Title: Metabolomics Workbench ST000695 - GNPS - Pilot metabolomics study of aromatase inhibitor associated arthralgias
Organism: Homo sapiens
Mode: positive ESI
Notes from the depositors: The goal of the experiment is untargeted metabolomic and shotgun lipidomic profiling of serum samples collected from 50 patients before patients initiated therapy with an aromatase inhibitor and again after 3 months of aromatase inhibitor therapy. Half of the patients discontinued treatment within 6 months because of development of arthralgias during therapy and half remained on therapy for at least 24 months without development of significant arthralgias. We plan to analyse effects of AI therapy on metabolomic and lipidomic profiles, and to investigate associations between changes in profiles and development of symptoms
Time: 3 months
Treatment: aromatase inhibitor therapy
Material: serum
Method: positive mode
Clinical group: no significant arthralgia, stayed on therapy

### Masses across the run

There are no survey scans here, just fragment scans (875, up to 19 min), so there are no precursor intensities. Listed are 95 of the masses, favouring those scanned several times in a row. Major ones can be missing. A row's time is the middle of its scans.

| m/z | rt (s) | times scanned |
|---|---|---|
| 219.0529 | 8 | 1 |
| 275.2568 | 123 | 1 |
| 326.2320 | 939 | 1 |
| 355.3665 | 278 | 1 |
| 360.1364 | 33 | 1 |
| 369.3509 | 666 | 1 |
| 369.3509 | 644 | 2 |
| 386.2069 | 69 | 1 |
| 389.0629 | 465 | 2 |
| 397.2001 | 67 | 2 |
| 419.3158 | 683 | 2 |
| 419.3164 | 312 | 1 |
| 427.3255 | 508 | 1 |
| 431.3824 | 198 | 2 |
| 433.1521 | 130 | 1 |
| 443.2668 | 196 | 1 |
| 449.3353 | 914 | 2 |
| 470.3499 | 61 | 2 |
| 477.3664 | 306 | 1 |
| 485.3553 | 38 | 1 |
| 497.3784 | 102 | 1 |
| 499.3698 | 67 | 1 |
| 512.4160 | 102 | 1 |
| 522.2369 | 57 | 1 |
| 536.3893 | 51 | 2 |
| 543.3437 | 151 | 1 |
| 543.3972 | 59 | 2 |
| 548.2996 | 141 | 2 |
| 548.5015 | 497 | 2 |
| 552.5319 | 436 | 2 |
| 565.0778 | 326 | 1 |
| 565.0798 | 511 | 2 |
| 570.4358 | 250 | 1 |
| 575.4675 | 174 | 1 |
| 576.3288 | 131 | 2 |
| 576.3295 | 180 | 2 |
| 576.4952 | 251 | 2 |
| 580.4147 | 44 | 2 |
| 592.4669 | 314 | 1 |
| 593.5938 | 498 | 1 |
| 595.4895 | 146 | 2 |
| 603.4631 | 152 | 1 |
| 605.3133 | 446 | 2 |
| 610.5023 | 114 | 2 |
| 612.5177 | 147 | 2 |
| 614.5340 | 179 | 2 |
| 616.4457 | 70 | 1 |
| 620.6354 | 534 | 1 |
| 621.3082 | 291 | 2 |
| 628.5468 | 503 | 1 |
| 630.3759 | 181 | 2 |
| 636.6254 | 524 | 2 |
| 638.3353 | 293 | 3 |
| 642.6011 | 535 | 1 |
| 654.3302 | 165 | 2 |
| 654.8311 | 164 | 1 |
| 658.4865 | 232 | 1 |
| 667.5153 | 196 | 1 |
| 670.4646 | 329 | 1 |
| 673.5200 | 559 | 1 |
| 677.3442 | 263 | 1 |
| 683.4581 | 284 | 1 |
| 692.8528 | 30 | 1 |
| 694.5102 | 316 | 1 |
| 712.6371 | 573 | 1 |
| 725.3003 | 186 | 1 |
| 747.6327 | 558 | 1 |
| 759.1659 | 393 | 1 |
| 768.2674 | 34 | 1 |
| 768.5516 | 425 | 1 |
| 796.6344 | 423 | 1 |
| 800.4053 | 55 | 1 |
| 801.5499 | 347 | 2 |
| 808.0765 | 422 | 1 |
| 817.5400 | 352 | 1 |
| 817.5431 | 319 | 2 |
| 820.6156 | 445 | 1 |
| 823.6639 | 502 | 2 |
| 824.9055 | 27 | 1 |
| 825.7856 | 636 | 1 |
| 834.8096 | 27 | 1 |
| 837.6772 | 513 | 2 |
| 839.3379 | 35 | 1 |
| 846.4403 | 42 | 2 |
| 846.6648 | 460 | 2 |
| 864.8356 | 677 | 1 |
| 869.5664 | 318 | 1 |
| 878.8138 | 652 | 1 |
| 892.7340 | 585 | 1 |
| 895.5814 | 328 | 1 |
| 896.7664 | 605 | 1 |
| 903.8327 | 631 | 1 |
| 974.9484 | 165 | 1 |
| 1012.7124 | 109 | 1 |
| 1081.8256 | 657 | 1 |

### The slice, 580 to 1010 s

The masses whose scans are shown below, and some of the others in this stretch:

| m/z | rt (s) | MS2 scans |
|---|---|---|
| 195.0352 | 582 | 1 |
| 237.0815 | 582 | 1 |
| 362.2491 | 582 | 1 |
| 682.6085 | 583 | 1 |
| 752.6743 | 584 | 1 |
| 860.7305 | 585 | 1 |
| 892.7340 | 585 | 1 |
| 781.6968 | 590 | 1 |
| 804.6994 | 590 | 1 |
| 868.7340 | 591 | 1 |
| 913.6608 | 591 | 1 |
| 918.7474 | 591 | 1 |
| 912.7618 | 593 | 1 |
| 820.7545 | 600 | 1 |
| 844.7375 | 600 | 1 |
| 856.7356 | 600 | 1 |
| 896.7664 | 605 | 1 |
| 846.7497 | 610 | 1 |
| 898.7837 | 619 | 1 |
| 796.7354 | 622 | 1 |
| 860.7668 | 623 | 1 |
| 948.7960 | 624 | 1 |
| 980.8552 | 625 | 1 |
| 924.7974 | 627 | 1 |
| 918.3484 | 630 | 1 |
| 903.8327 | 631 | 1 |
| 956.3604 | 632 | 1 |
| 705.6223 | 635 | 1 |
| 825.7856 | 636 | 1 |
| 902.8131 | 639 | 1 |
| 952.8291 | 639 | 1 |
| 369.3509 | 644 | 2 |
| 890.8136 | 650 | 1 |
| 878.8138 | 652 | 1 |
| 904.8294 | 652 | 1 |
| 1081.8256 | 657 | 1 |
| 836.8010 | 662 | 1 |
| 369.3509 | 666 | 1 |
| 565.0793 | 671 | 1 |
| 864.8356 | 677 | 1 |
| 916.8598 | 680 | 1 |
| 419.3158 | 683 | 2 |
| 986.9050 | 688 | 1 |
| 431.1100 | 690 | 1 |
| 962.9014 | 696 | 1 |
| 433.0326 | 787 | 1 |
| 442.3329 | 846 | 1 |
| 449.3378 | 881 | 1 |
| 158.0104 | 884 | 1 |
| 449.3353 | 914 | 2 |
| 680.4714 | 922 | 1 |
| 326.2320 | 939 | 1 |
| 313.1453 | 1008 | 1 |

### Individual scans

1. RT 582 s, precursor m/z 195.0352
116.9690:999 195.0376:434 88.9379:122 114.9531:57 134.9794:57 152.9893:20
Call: Likely inorganic or metal-containing ion. (p = 0.80)

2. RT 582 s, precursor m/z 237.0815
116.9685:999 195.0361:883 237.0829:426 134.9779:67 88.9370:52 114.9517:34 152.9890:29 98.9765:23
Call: Likely inorganic or metal-containing ion. (p = 0.93)

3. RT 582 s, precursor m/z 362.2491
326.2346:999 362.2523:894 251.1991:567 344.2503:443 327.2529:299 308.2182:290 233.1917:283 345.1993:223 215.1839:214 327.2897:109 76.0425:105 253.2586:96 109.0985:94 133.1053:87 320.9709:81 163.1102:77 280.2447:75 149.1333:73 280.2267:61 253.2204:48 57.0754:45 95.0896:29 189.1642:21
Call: Neutral losses: 3 H2O to 308.2182. Fragments with one fitting formula: 149.1333 C11H17+.

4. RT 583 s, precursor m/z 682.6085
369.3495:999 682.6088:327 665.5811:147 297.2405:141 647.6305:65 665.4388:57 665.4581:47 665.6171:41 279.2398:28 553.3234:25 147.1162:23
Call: Tentative composition C45H80NO3+. This ion alone may not settle the call. (p = 0.61).
Peak assignments: 682.6088 precursor; 369.3495 C27H45+; 297.2405 C18H33O3+

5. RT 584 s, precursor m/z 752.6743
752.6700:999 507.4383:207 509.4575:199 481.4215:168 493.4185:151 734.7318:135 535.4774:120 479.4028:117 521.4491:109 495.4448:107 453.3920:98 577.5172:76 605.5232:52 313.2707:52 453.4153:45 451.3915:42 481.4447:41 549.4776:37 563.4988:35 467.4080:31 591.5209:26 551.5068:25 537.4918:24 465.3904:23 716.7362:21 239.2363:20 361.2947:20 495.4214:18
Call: Level 4: C46H90NO6+.
Peak assignments: 752.6700 precursor; 591.5209 C37H69NO4+•; 577.5172 C37H69O4+; 551.5068 C35H67O4+; 549.4776 C34H63NO4+•; 537.4918 C34H65O4+; 509.4575 C32H61O4+; 507.4383 C32H59O4+; 467.4080 C29H55O4+; 453.3920 C28H53O4+; 361.2947 C20H41O5+; 239.2363 C16H31O+

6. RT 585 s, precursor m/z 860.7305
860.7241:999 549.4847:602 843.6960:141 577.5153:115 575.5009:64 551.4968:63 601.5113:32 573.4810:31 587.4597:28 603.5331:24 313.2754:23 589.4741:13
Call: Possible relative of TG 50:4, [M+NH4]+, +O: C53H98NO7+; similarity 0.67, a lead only.

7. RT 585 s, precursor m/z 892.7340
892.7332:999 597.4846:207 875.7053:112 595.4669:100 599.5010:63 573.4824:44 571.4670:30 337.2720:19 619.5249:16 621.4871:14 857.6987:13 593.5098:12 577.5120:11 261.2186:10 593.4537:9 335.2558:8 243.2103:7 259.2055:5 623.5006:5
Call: Ion formula C57H98NO6+; adduct and structure open.

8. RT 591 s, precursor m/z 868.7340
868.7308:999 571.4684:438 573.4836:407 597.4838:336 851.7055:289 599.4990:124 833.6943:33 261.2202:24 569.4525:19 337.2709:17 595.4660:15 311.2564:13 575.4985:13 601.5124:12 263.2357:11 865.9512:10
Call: Precursor ion composition C55H98NO6+; no structure assigned.
Peak assignments: 868.7308 precursor; 597.4838 C39H65O4+; 571.4684 C37H63O4+; 569.4525 C37H61O4+; 261.2202 C18H29O+

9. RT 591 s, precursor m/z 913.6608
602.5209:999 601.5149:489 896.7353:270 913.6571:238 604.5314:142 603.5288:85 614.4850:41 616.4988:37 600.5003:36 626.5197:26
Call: Tentative composition C57H94KO6+.
Peak assignments: 604.5314 C41H73K+•; 603.5288 C41H72K+; 602.5209 C41H71K+•

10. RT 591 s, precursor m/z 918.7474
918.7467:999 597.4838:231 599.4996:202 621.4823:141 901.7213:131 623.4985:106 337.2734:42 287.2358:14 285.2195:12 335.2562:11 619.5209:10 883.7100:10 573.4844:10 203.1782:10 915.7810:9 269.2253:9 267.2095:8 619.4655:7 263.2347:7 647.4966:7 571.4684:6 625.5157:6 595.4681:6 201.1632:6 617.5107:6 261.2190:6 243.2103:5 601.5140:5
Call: The ion is best explained as C59H100NO6+.
Peak assignments: 918.7467 precursor; 599.4996 C39H67O4+; 597.4838 C39H65O4+; 573.4844 C37H65O4+; 337.2734 C21H37O3+; 335.2562 C21H35O3+; 287.2358 C20H31O+; 285.2195 C20H29O+; 203.1782 C15H23+

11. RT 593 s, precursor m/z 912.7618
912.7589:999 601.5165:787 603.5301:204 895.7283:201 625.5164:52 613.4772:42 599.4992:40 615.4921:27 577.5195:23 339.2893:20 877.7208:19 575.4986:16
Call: Tentative composition C57H102NO7+.
Peak assignments: 912.7589 precursor; 625.5164 C41H69O4+; 601.5165 C39H69O4+; 599.4992 C39H67O4+

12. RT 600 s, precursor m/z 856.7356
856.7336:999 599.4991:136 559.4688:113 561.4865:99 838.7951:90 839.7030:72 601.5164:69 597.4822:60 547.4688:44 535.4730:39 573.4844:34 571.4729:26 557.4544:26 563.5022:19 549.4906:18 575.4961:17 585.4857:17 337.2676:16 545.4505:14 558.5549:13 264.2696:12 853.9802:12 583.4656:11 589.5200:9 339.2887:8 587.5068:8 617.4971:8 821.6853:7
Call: Ion formula C54H98NO6+; adduct and structure open. (p = 1.00).
Peak assignments: 856.7336 precursor; 601.5164 C39H69O4+; 589.5200 C38H69O4+; 587.5068 C38H67O4+; 585.4857 C38H65O4+; 573.4844 C37H65O4+; 571.4729 C37H63O4+; 563.5022 C36H67O4+; 561.4865 C36H65O4+; 559.4688 C36H63O4+; 557.4544 C36H61O4+; 547.4688 C35H63O4+; 535.4730 C34H63O4+; 339.2887 C21H39O3+; 264.2696 C18H34N+

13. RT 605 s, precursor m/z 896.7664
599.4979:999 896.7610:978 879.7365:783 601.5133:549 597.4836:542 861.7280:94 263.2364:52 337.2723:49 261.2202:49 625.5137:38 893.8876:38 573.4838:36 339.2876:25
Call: Formula only (level 4): ion C57H102NO6+; adduct uncertain.
Peak assignments: 896.7610 precursor; 861.7280 C57H97O5+; 597.4836 C39H65O4+; 337.2723 C21H37O3+; 263.2364 C18H31O+; 261.2202 C18H29O+

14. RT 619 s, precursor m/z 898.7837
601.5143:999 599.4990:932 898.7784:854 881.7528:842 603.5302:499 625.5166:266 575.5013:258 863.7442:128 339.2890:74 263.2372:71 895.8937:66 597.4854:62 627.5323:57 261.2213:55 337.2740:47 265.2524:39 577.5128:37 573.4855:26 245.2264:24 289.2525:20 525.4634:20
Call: Formula only (level 4): ion C57H104NO6+; adduct uncertain.
Peak assignments: 898.7784 precursor; 863.7442 C57H99O5+; 627.5323 C41H71O4+; 625.5166 C41H69O4+; 597.4854 C39H65O4+; 575.5013 C37H67O4+; 339.2890 C21H39O3+; 337.2740 C21H37O3+; 263.2372 C18H31O+; 261.2213 C18H29O+

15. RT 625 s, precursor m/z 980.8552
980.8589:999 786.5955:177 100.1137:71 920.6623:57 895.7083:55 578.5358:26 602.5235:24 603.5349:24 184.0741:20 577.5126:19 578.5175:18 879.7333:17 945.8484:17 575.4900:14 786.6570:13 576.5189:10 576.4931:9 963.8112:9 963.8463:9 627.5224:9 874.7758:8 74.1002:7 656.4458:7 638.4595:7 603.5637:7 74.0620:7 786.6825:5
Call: Tentative composition C63H112NO6+. What was isolated is the M+2 isotope of that ion.

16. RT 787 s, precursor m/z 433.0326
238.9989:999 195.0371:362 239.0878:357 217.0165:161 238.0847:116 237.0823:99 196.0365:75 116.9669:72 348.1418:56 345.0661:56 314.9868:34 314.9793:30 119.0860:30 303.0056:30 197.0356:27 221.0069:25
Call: Formula candidates: C13H18N2NaO9S2+, score 0.17.

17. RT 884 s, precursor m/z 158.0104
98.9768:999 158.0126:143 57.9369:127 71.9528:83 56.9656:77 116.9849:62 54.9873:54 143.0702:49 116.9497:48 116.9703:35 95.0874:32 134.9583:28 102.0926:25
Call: Likely inorganic or metal-containing ion. (p = 0.80)

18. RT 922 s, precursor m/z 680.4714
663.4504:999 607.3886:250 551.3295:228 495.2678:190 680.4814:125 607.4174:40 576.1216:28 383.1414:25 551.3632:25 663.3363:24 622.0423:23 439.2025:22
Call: [M+NH4]+ of C42H63O4P; probably Tris(2,4-di-tert-butylphenyl)phosphate, CC(C)(C)c1ccc(OP(=O)(Oc2ccc(C(C)(C)C)cc2C(C)(C)C)Oc2ccc(C(C)(C)C)cc2C(C)(C)C)c(C(C)(C)C)c1 or a near isomer. (p = 0.78).
Candidates for C42H63O4P [M+NH4]+, with the chance of each: Tris(2,4-di-tert-butylphenyl)phosphate, CC(C)(C)c1ccc(OP(=O)(Oc2ccc(C(C)(C)C)cc2C(C)(C)C)Oc2ccc(C(C)(C)C)cc2C(C)(C)C)c(C(C)(C)C)c1: 36%; tris(3,5-ditert-butylphenyl) phosphate, CC(C)(C)c1cc(OP(=O)(Oc2cc(C(C)(C)C)cc(C(C)(C)C)c2)Oc2cc(C(C)(C)C)cc(C(C)(C)C)c2)cc(C(C)(C)C)c1: 4%; none of these: 60%
Peak assignments: 680.4814 precursor; 663.4504 C42H64O4P+; 607.3886 C38H56O4P+; 551.3295 C34H48O4P+; 495.2678 C30H40O4P+

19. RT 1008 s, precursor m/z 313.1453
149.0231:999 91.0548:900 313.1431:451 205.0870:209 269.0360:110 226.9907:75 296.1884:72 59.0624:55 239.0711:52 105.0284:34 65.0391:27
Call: [M+H]+ of C19H20O4; probably Benzyl butyl phthalate, CCCCOC(=O)c1ccccc1C(=O)OCc1ccccc1 or a near isomer. (p = 0.80).
Candidates for C19H20O4 [M+H]+, with the chance of each: Benzyl butyl phthalate, CCCCOC(=O)c1ccccc1C(=O)OCc1ccccc1: 44%; none of these: 56%
Peak assignments: 313.1431 precursor; 239.0711 C15H11O3+; 205.0870 C12H13O3+; 149.0231 C8H5O3+; 91.0548 C7H7+

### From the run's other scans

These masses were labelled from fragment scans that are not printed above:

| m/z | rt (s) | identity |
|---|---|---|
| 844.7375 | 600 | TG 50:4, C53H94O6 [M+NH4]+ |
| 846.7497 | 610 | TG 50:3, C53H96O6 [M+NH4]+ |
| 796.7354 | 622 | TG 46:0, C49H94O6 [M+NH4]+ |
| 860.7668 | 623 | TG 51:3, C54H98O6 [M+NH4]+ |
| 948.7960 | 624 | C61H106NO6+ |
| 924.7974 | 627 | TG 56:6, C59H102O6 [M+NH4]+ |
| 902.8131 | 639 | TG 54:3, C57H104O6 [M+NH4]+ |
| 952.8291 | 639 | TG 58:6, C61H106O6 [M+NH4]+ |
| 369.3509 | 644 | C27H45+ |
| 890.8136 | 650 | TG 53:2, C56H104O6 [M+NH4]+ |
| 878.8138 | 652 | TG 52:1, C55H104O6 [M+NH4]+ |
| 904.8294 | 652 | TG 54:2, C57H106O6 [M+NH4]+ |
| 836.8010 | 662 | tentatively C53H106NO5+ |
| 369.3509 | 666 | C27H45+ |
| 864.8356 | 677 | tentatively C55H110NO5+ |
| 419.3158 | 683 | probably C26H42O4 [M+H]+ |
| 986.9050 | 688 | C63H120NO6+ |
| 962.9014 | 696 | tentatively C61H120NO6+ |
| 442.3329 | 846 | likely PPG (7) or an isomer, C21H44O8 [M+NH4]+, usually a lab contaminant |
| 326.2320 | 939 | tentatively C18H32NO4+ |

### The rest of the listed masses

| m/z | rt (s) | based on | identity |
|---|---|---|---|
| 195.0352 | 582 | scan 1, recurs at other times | probably an inorganic or metal-containing ion (perhaps background, or a peak's tail) |
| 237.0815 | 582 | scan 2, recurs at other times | probably an inorganic or metal-containing ion (perhaps background, or a peak's tail) |
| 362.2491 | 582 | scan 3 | unlabelled |
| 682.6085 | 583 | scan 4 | tentatively C45H80NO3+ |
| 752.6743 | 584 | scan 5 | C46H90NO6+ |
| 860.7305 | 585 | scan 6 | unlabelled |
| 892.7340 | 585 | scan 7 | probably C57H98NO6+ |
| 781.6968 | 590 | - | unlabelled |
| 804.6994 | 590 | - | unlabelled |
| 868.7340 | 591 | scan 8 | C55H98NO6+ |
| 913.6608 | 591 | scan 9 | tentatively C57H94KO6+ |
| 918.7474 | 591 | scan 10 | C59H100NO6+ |
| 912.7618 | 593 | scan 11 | tentatively C57H102NO7+ |
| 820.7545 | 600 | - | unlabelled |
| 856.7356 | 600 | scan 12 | C54H98NO6+ |
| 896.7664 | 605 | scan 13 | C57H102NO6+ |
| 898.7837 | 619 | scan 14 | C57H104NO6+ |
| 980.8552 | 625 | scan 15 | perhaps an isotope peak of C63H112NO6+ |
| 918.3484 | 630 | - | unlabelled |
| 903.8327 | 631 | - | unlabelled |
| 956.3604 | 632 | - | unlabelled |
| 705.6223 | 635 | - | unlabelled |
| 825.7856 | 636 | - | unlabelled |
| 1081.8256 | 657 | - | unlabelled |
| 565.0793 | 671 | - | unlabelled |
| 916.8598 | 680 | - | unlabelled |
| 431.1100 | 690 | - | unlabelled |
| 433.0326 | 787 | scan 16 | unlabelled |
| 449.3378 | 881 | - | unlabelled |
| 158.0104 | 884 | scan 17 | probably an inorganic or metal-containing ion |
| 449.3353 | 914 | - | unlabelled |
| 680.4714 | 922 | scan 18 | likely Tris(2,4-di-tert-butylphenyl)phosphate or an isomer, C42H63O4P [M+NH4]+, usually a lab contaminant |
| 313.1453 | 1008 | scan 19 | likely Benzyl butyl phthalate or an isomer, C19H20O4 [M+H]+, usually a lab contaminant |